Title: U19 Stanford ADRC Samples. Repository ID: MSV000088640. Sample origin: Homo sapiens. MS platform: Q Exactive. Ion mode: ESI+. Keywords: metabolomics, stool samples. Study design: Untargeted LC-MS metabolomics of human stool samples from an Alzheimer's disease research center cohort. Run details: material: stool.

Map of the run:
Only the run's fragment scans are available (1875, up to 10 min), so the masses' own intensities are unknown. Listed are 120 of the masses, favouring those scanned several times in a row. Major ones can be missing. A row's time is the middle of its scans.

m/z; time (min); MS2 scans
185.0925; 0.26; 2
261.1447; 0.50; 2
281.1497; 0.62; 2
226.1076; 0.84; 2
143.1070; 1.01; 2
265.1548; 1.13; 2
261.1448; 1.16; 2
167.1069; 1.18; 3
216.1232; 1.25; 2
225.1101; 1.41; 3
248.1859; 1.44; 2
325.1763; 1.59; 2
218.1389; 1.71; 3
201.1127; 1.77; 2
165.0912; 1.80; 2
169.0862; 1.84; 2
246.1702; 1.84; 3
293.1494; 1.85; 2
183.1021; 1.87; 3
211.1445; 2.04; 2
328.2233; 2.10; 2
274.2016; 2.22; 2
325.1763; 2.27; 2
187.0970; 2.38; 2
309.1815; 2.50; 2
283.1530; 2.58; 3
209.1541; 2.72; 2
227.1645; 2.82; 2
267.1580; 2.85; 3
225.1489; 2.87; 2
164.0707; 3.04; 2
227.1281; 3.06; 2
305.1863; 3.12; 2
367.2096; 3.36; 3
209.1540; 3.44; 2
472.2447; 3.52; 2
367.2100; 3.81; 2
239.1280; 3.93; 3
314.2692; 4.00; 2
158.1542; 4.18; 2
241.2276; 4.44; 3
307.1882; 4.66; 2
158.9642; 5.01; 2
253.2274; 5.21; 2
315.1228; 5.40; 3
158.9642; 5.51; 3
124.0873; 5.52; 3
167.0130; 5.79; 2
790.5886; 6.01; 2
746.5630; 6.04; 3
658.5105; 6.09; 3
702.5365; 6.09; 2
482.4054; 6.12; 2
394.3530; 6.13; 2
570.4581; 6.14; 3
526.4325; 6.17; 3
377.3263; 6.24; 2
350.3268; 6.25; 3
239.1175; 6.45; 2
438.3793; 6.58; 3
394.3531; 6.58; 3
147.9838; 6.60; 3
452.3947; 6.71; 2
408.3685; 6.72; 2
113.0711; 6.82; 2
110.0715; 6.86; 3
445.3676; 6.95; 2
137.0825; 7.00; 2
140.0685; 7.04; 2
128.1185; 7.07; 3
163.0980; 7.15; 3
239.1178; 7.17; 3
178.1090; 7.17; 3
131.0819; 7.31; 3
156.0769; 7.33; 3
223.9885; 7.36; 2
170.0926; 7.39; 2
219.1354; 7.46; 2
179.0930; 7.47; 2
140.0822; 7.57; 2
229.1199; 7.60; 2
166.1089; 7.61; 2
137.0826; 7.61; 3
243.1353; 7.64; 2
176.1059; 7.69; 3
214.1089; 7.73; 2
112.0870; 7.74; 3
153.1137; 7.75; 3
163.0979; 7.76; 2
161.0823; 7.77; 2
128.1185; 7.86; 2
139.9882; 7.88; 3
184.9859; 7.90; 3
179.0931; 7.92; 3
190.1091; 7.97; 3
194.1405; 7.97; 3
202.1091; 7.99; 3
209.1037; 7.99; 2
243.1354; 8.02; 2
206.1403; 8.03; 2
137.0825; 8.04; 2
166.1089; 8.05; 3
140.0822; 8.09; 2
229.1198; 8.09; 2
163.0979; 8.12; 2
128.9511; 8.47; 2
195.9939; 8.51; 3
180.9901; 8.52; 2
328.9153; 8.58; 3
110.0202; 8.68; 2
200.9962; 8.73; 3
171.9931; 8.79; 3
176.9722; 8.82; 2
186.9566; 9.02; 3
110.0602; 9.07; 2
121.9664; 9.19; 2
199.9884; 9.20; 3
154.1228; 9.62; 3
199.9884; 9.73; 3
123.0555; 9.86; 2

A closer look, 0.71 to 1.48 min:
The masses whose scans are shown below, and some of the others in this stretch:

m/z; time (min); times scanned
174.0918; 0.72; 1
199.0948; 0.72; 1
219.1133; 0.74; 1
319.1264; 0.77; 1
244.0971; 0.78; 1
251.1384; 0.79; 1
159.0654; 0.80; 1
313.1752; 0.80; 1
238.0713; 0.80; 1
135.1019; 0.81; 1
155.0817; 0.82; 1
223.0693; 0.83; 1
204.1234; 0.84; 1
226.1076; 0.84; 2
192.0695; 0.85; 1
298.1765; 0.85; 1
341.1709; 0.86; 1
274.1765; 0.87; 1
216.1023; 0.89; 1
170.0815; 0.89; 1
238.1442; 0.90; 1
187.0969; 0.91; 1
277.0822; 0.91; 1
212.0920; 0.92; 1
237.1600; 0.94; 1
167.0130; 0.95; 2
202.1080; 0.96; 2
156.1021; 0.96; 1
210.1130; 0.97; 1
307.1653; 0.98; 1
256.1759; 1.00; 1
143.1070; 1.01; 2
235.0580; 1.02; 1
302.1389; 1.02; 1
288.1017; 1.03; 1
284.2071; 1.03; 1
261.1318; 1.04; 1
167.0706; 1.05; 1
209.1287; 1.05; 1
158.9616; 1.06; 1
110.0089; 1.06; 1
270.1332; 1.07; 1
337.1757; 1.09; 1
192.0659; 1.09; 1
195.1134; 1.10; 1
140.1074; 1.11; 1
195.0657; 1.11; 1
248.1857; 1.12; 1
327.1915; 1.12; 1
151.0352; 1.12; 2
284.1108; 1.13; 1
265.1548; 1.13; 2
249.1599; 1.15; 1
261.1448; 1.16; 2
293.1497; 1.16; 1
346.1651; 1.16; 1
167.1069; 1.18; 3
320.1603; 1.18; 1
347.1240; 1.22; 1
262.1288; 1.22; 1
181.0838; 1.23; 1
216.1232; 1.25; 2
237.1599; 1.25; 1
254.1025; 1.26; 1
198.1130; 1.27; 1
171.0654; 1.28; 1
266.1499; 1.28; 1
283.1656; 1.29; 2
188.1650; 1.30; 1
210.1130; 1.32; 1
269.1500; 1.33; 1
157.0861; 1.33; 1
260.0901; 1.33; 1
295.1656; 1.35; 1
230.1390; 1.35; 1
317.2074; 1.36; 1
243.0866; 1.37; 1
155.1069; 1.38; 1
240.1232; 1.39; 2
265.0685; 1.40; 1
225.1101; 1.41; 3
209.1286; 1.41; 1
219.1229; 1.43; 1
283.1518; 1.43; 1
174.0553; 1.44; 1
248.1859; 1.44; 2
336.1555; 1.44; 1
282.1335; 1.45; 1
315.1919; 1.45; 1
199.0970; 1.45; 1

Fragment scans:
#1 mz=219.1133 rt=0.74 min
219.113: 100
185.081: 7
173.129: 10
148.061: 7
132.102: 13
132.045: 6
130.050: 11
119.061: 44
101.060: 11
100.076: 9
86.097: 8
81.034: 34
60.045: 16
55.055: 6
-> Ion formula probably C12H15N2O2+.
Structure candidates for C12H14N2O2 [M+H]+, most likely first: 5-(benzimidazol-1-yl)pentanoic acid, O=C(O)CCCCn1cnc2ccccc21, p=0.11 | something else, p=0.89
Annotated peaks: 219.113: precursor | 132.045: C8H6NO+ | 119.061: C7H7N2+ | 101.060: C5H9O2+ | 100.076: C5H10NO+ | 81.034: C5H5O+ | 60.045: C2H6NO+ | 55.055: C4H7+

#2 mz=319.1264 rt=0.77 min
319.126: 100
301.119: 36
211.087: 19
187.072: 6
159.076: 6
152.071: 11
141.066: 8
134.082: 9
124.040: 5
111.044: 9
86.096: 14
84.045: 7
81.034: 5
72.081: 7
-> Small ions: 159.076 C6H11N2O3+, 152.071 C8H10NO2+, 141.066 C6H9N2O2+, 134.082 C5H12NO3+, 124.040 C6H6NO2+, 111.044 C6H7O2+, 86.096 C5H12N+, 84.045 C4H6NO+, 81.034 C5H5O+, 72.081 C4H10N+.

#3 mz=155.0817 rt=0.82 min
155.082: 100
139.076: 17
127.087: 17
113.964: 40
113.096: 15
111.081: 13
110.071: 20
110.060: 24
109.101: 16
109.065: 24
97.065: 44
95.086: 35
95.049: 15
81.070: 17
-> Composition C7H11N2O2+; not identified further.

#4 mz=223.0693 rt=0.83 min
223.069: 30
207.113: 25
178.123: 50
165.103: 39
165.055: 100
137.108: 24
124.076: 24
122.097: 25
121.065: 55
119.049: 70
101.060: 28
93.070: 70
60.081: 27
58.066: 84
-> Composition C8H12N2NaO4+; not identified further. This ion alone may not settle the call.
Annotated peaks: 223.069: precursor | 124.076: C7H10NO+ | 121.065: C8H9O+ | 119.049: C8H7O+ | 101.060: C5H9O2+ | 93.070: C7H9+ | 60.081: C3H10N+ | 58.066: C3H8N+

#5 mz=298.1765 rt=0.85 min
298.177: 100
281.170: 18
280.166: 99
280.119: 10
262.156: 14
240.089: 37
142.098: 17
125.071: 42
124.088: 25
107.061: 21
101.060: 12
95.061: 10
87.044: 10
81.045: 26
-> Likely formula C14H23N3O4 ([M+H]+, ion C14H24N3O4+). Likely class: Fatty Acyls.
Structure candidates for C14H23N3O4 [M+H]+, most likely first: O=C(O)CCCCCCC(=O)NC(CO)Cc1cnc[nH]1 (in silico), p=0.20 | something else, p=0.80
Annotated peaks: 298.177: precursor | 280.166: C14H22N3O3+ | 262.156: C14H20N3O2+ | 142.098: C6H12N3O+ | 125.071: C6H9N2O+ | 124.088: C6H10N3+ | 107.061: C6H7N2+ | 101.060: C5H9O2+ | 95.061: C5H7N2+ | 87.044: C4H7O2+ | 81.045: C4H5N2+

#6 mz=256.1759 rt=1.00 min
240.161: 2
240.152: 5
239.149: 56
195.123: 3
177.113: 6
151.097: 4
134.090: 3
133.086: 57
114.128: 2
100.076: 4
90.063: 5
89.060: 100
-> pentaethylene glycol, OCCOCCOCCOCCOCCO; C10H22O6, [M+NH4]+. No standard was run. Likely class: Organooxygen compounds.
Structure candidates for C10H22O6 [M+NH4]+, most likely first: pentaethylene glycol, OCCOCCOCCOCCOCCO, p=0.91 | something else, p=0.09
Annotated peaks: 239.149: C10H23O6+ | 177.113: C8H17O4+ (*CCOCCOCCOCCO) | 151.097: C6H15O4+ (*OCCOCCOCCO) | 133.086: C6H13O3+ (*CCOCCOCCO) | 89.060: C4H9O2+ (*CCOCCO)

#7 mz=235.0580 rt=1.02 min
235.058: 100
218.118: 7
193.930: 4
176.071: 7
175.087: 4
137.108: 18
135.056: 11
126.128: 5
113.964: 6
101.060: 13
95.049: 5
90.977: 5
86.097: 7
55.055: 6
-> Small ions: 101.060 C5H9O2+, 95.049 C6H7O+, 86.097 C5H12N+, 55.055 C4H7+.

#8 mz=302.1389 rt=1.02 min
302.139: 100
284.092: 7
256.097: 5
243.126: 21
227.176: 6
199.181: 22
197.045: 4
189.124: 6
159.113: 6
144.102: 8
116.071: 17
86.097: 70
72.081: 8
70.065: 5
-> Likely formula C17H19NO4 ([M+H]+, ion C17H20NO4+). A better scan would help confirm this.
Structure candidates for C17H19NO4 [M+H]+, most likely first: Fenoxycarb, CCOC(=O)NCCOc1ccc(Oc2ccccc2)cc1, p=0.25 | something else, p=0.75
Annotated peaks: 302.139: precursor | 256.097: C15H14NO3+ | 243.126: C15H17NO2+• | 144.102: C7H14NO2+ | 116.071: C5H10NO2+ | 86.097: C5H12N+ | 72.081: C4H10N+ | 70.065: C4H8N+

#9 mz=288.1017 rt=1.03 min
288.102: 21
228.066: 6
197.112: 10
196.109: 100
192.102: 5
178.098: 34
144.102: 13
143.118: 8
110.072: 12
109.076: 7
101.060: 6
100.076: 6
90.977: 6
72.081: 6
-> Small ions: 144.102 C7H14NO2+, 143.118 C7H15N2O+, 110.072 C5H8N3+, 109.076 C6H9N2+, 101.060 C5H9O2+, 100.076 C5H10NO+, 72.081 C4H10N+. Candidate ion formulas, none certain: C11H18N3O4S+, score 0.49.

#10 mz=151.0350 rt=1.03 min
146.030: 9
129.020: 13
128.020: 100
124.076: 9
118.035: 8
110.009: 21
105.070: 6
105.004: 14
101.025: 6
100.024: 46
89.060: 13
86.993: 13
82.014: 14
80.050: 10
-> Likely magnesium adduct ion: MgC5H7N2O2+.

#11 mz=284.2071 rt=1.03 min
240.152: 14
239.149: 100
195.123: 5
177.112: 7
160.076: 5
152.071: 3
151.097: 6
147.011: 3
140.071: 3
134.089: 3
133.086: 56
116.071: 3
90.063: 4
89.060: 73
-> Tentatively 3,6,9,12,15-Pentaoxaheptadecan-1-ol, CCOCCOCCOCCOCCOCCO (C12H26O6, [M+NH4]+). Likely class: Organooxygen compounds.
Structure candidates for C12H26O6 [M+NH4]+, most likely first: 3,6,9,12,15-Pentaoxaheptadecan-1-ol, CCOCCOCCOCCOCCOCCO, p=0.54 | something else, p=0.46
Annotated peaks: 239.149: C10H23O6+ | 195.123: C8H19O5+ | 151.097: C6H15O4+ | 133.086: C6H13O3+ | 89.060: C4H9O2+

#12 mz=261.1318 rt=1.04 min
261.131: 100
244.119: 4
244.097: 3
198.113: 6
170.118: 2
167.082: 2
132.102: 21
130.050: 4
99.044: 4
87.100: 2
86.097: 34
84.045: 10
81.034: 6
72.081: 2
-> Elutes with scan 6, and together they fit one molecule, C10H22O6, as [M+NH4]+ there and [M+Na]+ here. Going by this scan only: Small ions: 170.118 C9H16NO2+, 167.082 C8H11N2O2+, 132.102 C6H14NO2+, 99.044 C5H7O2+, 86.097 C5H12N+, 84.045 C4H6NO+, 81.034 C5H5O+.

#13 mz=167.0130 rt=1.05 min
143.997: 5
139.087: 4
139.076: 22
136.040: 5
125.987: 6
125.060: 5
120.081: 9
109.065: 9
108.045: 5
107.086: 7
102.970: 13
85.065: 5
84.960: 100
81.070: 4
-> Likely calcium adduct ion: CaC5H7N2O2+. A better scan would help confirm this.

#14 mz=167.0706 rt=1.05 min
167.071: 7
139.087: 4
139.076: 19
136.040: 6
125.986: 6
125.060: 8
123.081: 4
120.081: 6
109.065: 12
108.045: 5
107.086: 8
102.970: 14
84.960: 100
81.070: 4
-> Likely formula C9H10O3 ([M+H]+, ion C9H11O3+). Some main peaks are unassigned, so the spectrum may be mixed.

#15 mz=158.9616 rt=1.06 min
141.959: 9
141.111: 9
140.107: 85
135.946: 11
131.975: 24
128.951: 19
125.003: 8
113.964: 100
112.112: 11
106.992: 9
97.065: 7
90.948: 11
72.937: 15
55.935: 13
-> Reads as salt cluster ion.

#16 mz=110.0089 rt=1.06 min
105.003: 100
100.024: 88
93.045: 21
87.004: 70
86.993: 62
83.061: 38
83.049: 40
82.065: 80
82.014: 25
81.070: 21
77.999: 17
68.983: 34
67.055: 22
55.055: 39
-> Likely magnesium adduct ion: MgC3H4NO2+.

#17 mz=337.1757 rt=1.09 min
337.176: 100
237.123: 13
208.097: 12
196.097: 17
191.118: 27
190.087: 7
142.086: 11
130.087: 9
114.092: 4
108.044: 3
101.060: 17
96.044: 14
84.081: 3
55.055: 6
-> Ion formula probably C17H25N2O5+. This ion alone may not settle the call.
Annotated peaks: 337.176: precursor | 237.123: C12H17N2O3+ | 208.097: C11H14NO3+ | 196.097: C10H14NO3+ | 191.118: C11H15N2O+ | 190.087: C11H12NO2+ | 142.086: C7H12NO2+ | 130.087: C6H12NO2+ | 114.092: C6H12NO+ | 108.044: C6H6NO+ | 101.060: C5H9O2+ | 96.044: C5H6NO+ | 84.081: C5H10N+ | 55.055: C4H7+

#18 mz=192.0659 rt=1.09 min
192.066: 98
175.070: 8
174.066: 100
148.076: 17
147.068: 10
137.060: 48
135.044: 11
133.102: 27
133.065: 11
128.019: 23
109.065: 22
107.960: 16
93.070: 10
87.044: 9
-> Likely formula C10H9NO3 ([M+H]+, ion C10H10NO3+).

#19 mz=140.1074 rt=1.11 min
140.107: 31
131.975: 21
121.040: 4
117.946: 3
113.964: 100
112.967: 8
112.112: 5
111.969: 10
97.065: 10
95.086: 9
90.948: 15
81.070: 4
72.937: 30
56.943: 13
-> Composition C8H14NO+; not identified further. This ion alone may not settle the call. Some main peaks are unassigned, so the spectrum may be mixed.

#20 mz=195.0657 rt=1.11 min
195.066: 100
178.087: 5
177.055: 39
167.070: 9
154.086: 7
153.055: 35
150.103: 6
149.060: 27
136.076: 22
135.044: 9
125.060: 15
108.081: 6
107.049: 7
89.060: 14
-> Mass differences fit H2O to 177.055, C2H2O to 153.055, CH2O2 to 149.060, C2H4O2 to 135.044. Small ions: 153.055 C8H9O3+, 125.060 C7H9O2+, 107.049 C7H7O+, 89.060 C4H9O2+.

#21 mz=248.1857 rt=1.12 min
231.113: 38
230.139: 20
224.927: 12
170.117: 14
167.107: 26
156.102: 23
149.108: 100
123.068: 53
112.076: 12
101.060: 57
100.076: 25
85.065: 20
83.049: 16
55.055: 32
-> Composition C12H26NO4+; not identified further. A better scan would help confirm this.
Annotated peaks: 170.117: C9H16NO2+ | 167.107: C10H15O2+ | 101.060: C5H9O2+ | 85.065: C5H9O+ | 83.049: C5H7O+ | 55.055: C4H7+

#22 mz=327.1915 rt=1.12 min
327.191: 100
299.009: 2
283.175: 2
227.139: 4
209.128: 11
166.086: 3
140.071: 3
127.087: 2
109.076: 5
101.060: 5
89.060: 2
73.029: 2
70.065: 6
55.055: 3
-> Ion formula probably C16H27N2O5+.
Annotated peaks: 327.191: precursor | 227.139: C11H19N2O3+ | 209.128: C11H17N2O2+ | 166.086: C9H12NO2+ | 140.071: C7H10NO2+ | 127.087: C6H11N2O+ | 109.076: C6H9N2+ | 101.060: C5H9O2+ | 89.060: C4H9O2+ | 73.029: C3H5O2+ | 70.065: C4H8N+ | 55.055: C4H7+

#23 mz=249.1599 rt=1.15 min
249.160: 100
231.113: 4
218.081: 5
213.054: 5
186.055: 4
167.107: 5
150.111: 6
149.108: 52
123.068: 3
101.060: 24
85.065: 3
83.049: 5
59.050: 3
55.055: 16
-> Ion formula probably C14H21N2O2+.
Annotated peaks: 249.160: precursor | 167.107: C10H15O2+ | 149.108: C9H13N2+ | 101.060: C5H9O2+ | 85.065: C5H9O+ | 83.049: C5H7O+ | 59.050: C3H7O+ | 55.055: C4H7+

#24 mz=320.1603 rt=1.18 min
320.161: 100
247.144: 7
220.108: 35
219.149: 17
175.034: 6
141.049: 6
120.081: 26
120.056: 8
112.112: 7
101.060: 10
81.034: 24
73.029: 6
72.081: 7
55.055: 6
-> Ion formula probably C16H22N3O4+. This ion alone may not settle the call.
Annotated peaks: 320.161: precursor | 247.144: C14H19N2O2+ | 220.108: C11H14N3O2+ | 219.149: C13H19N2O+ | 120.081: C8H10N+ | 120.056: C6H6N3+ | 112.112: C7H14N+ | 101.060: C5H9O2+ | 81.034: C5H5O+ | 73.029: C3H5O2+ | 72.081: C4H10N+ | 55.055: C4H7+

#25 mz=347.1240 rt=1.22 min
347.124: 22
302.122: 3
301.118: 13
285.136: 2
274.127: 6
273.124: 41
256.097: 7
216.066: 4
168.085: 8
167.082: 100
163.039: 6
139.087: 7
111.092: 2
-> Likely formula C17H18N2O6 ([M+H]+, ion C17H19N2O6+).
Annotated peaks: 347.124: precursor | 301.118: C16H17N2O4+ | 273.124: C15H17N2O3+ | 256.097: C15H14NO3+ | 216.066: C12H10NO3+ | 167.082: C8H11N2O2+ | 163.039: C9H7O3+ | 139.087: C7H11N2O+

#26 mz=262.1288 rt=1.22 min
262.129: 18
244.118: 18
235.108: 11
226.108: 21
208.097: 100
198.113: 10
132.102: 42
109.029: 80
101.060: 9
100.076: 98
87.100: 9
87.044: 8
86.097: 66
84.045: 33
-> Likely formula C11H19NO6 ([M+H]+, ion C11H20NO6+).
Structure candidates for C11H19NO6 [M+H]+, most likely first: CC(O)(CC(=O)O)CC(=O)NCCCCC(=O)O (in silico), p=0.14 | something else, p=0.86
Annotated peaks: 262.129: precursor | 244.118: C11H18NO5+ | 226.108: C11H16NO4+ | 208.097: C11H14NO3+ | 198.113: C10H16NO3+ | 132.102: C6H14NO2+ | 109.029: C6H5O2+ | 101.060: C5H9O2+ | 100.076: C5H10NO+ | 87.044: C4H7O2+ | 86.097: C5H12N+ | 84.045: C4H6NO+

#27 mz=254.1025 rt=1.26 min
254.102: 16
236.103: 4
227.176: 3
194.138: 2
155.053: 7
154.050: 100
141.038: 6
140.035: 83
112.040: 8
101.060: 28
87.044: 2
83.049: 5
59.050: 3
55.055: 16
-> Composition C12H16NO5+; not identified further. Likely class: Pyridines and derivatives.
Annotated peaks: 254.102: precursor | 154.050: C7H8NO3+ | 140.035: C6H6NO3+ | 112.040: C5H6NO2+ | 101.060: C5H9O2+ | 83.049: C5H7O+ | 55.055: C4H7+

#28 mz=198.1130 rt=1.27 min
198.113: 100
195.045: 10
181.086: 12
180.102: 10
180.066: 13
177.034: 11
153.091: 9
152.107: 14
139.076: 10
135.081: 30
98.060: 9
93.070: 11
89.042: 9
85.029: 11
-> Composition C10H16NO3+; not identified further.
Annotated peaks: 198.113: precursor | 181.086: C10H13O3+ | 180.102: C10H14NO2+ | 153.091: C9H13O2+ | 152.107: C9H14NO+ | 139.076: C8H11O2+ | 135.081: C9H11O+ | 98.060: C5H8NO+ | 93.070: C7H9+ | 85.029: C4H5O2+

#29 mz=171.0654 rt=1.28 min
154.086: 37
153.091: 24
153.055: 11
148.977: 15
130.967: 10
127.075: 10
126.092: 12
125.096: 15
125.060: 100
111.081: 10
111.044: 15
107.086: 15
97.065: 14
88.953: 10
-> Likely formula C8H10O4 ([M+H]+, ion C8H11O4+).
Annotated peaks: 153.055: C8H9O3+ | 127.075: C7H11O2+ | 125.060: C7H9O2+ | 111.044: C6H7O2+ | 97.065: C6H9O+

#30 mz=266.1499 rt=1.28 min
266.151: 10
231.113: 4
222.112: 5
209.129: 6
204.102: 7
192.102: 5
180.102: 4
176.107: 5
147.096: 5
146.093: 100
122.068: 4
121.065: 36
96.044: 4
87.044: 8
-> Ion formula probably C13H20N3O3+.
Annotated peaks: 266.151: precursor | 222.112: C12H16NO3+ | 209.129: C11H17N2O2+ | 204.102: C12H14NO2+ | 192.102: C11H14NO2+ | 176.107: C11H14NO+ | 146.093: C5H12N3O2+ | 121.065: C8H9O+ | 87.044: C4H7O2+

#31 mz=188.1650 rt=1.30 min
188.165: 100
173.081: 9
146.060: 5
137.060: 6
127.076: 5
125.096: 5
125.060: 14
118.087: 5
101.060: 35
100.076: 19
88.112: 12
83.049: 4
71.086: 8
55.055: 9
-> Likely formula C10H21NO2 ([M+H]+, ion C10H22NO2+).
Annotated peaks: 188.165: precursor | 125.096: C8H13O+ | 118.087: C5H12NO2+ | 101.060: C5H9O2+ | 100.076: C5H10NO+ | 88.112: C5H14N+ | 83.049: C5H7O+ | 71.086: C5H11+ | 55.055: C4H7+

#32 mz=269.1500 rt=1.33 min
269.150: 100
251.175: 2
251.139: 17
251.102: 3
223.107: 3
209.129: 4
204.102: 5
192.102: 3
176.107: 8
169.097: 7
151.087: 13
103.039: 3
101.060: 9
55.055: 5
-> Likely formula C13H20N2O4 ([M+H]+, ion C13H21N2O4+).
Annotated peaks: 269.150: precursor | 251.139: C13H19N2O3+ | 223.107: C11H15N2O3+ | 209.129: C11H17N2O2+ | 204.102: C12H14NO2+ | 192.102: C11H14NO2+ | 176.107: C11H14NO+ | 169.097: C8H13N2O2+ | 151.087: C8H11N2O+ | 103.039: C4H7O3+ | 101.060: C5H9O2+ | 55.055: C4H7+

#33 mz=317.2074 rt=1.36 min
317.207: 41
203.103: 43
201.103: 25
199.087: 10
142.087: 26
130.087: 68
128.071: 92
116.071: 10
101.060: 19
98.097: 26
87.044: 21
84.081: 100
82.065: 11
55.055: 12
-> Likely formula C15H28N2O5 ([M+H]+, ion C15H29N2O5+).
Annotated peaks: 317.207: precursor | 203.103: C8H15N2O4+ | 201.103: C12H13N2O+ | 142.087: C7H12NO2+ | 130.087: C6H12NO2+ | 128.071: C6H10NO2+ | 116.071: C5H10NO2+ | 101.060: C5H9O2+ | 98.097: C6H12N+ | 87.044: C4H7O2+ | 84.081: C5H10N+ | 82.065: C5H8N+ | 55.055: C4H7+

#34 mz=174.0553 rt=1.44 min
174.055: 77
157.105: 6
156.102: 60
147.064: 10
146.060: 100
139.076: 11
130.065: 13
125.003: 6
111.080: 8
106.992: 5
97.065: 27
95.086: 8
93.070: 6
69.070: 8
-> Likely formula C10H7NO2 ([M+H]+, ion C10H8NO2+).
Structure candidates for C10H7NO2 [M+H]+, most likely first: 2-quinolinecarboxylic acid, O=C(O)c1ccc2ccccc2n1, p=0.40 | something else, p=0.60
Annotated peaks: 174.055: precursor | 146.060: C9H8NO+ | 130.065: C9H8N+

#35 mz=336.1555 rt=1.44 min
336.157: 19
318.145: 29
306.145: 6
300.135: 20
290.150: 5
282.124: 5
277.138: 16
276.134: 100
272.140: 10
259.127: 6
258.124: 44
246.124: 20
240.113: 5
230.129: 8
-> Likely formula C16H21N3O5 ([M+H]+, ion C16H22N3O5+).
Annotated peaks: 336.157: precursor | 318.145: C16H20N3O4+ | 306.145: C15H20N3O4+ | 300.135: C16H18N3O3+ | 290.150: C15H20N3O3+ | 282.124: C16H16N3O2+ | 276.134: C14H18N3O3+ | 272.140: C15H18N3O2+ | 258.124: C14H16N3O2+ | 246.124: C13H16N3O2+ | 240.113: C14H14N3O+ | 230.129: C13H16N3O+

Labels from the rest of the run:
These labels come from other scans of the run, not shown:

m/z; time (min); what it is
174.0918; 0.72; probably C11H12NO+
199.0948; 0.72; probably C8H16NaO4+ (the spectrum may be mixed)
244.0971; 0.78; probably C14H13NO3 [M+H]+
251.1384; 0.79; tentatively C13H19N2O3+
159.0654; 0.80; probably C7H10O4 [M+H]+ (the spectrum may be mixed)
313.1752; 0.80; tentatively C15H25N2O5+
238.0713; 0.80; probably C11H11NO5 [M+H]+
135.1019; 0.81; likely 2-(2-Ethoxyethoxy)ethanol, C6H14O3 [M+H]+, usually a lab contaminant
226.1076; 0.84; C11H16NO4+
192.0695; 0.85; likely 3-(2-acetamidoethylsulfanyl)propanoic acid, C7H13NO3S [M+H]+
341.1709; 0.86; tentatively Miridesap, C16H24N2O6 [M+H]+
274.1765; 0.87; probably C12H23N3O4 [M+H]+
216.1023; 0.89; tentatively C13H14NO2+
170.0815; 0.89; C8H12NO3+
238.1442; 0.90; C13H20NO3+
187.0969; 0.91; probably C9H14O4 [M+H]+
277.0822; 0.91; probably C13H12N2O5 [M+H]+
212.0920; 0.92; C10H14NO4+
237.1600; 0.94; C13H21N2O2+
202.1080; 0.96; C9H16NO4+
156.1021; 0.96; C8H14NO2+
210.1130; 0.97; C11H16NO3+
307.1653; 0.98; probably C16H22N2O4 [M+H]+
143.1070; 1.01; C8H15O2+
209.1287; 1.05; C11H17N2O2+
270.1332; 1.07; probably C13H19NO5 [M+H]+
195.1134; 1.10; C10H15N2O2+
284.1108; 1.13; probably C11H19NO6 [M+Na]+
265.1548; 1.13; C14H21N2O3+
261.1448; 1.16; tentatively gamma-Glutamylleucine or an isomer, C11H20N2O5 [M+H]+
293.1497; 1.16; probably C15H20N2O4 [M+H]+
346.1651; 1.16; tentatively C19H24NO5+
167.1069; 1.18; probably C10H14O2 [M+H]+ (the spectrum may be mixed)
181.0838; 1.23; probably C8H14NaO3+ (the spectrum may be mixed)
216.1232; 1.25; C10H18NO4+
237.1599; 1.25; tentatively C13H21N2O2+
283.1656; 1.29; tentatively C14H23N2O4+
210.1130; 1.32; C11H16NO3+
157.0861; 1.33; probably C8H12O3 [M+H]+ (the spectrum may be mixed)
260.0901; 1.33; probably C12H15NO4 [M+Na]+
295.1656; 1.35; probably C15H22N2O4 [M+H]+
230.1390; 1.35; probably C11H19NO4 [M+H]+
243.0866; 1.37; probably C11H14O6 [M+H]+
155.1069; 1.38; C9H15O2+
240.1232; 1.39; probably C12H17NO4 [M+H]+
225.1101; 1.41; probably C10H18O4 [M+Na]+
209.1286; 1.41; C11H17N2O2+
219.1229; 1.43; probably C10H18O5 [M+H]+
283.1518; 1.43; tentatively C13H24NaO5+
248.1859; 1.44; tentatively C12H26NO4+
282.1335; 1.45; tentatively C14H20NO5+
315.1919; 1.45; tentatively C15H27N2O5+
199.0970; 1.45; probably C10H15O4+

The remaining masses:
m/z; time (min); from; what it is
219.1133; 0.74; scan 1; tentatively C12H15N2O2+
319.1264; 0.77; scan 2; unlabelled
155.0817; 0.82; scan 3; probably C7H11N2O2+
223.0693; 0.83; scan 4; probably C8H12N2NaO4+
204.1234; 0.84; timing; probably [M+NH4]+ of the molecule that gives 187.0969 (C9H14O4)
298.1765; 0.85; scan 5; probably C14H23N3O4 [M+H]+
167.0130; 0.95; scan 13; probably a calcium adduct ion
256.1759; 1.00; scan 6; pentaethylene glycol, C10H22O6 [M+NH4]+, usually a lab contaminant
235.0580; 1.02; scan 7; unlabelled
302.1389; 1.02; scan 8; probably C17H19NO4 [M+H]+
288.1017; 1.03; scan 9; unlabelled
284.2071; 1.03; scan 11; tentatively 3,6,9,12,15-Pentaoxaheptadecan-1-ol, C12H26O6 [M+NH4]+, usually a lab contaminant
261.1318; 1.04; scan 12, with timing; probably [M+Na]+ of the molecule that gives 256.1759 (pentaethylene glycol), usually a lab contaminant
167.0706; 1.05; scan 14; probably C9H10O3 [M+H]+ (the spectrum may be mixed)
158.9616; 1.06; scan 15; probably a salt cluster ion
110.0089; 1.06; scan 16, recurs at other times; probably a magnesium adduct ion (perhaps background, or a peak's tail)
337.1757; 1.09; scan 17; tentatively C17H25N2O5+
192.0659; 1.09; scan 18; probably C10H9NO3 [M+H]+
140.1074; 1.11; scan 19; probably C8H14NO+ (the spectrum may be mixed)
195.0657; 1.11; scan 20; unlabelled
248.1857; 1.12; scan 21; probably C12H26NO4+
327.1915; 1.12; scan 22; tentatively C16H27N2O5+
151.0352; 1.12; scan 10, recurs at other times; probably a magnesium adduct ion (perhaps background, or a peak's tail)
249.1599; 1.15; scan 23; tentatively C14H21N2O2+
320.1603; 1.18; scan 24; tentatively C16H22N3O4+
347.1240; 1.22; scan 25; probably C17H18N2O6 [M+H]+
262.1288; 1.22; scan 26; probably C11H19NO6 [M+H]+
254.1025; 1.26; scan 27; C12H16NO5+
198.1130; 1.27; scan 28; C10H16NO3+
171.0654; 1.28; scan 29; probably C8H10O4 [M+H]+
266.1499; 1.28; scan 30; tentatively C13H20N3O3+
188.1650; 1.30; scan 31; probably C10H21NO2 [M+H]+
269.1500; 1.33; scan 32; probably C13H20N2O4 [M+H]+
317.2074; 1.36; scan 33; probably C15H28N2O5 [M+H]+
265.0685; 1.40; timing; probably [M+Na]+ of the molecule that gives 243.0866 (C11H14O6)
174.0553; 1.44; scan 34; probably C10H7NO2 [M+H]+
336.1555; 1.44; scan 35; probably C16H21N3O5 [M+H]+

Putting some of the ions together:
- At 0.91 min, 2 masses probably come from one molecule, C9H14O4: 187.0969 [M+H]+ and 204.1234 [M+NH4]+.
- At 1.00 min, 2 masses probably come from one molecule, pentaethylene glycol (C10H22O6), usually a lab contaminant: 256.1759 [M+NH4]+ and 261.1318 [M+Na]+.
- At 1.37 min, 2 masses probably come from one molecule, C11H14O6: 243.0866 [M+H]+ and 265.0685 [M+Na]+.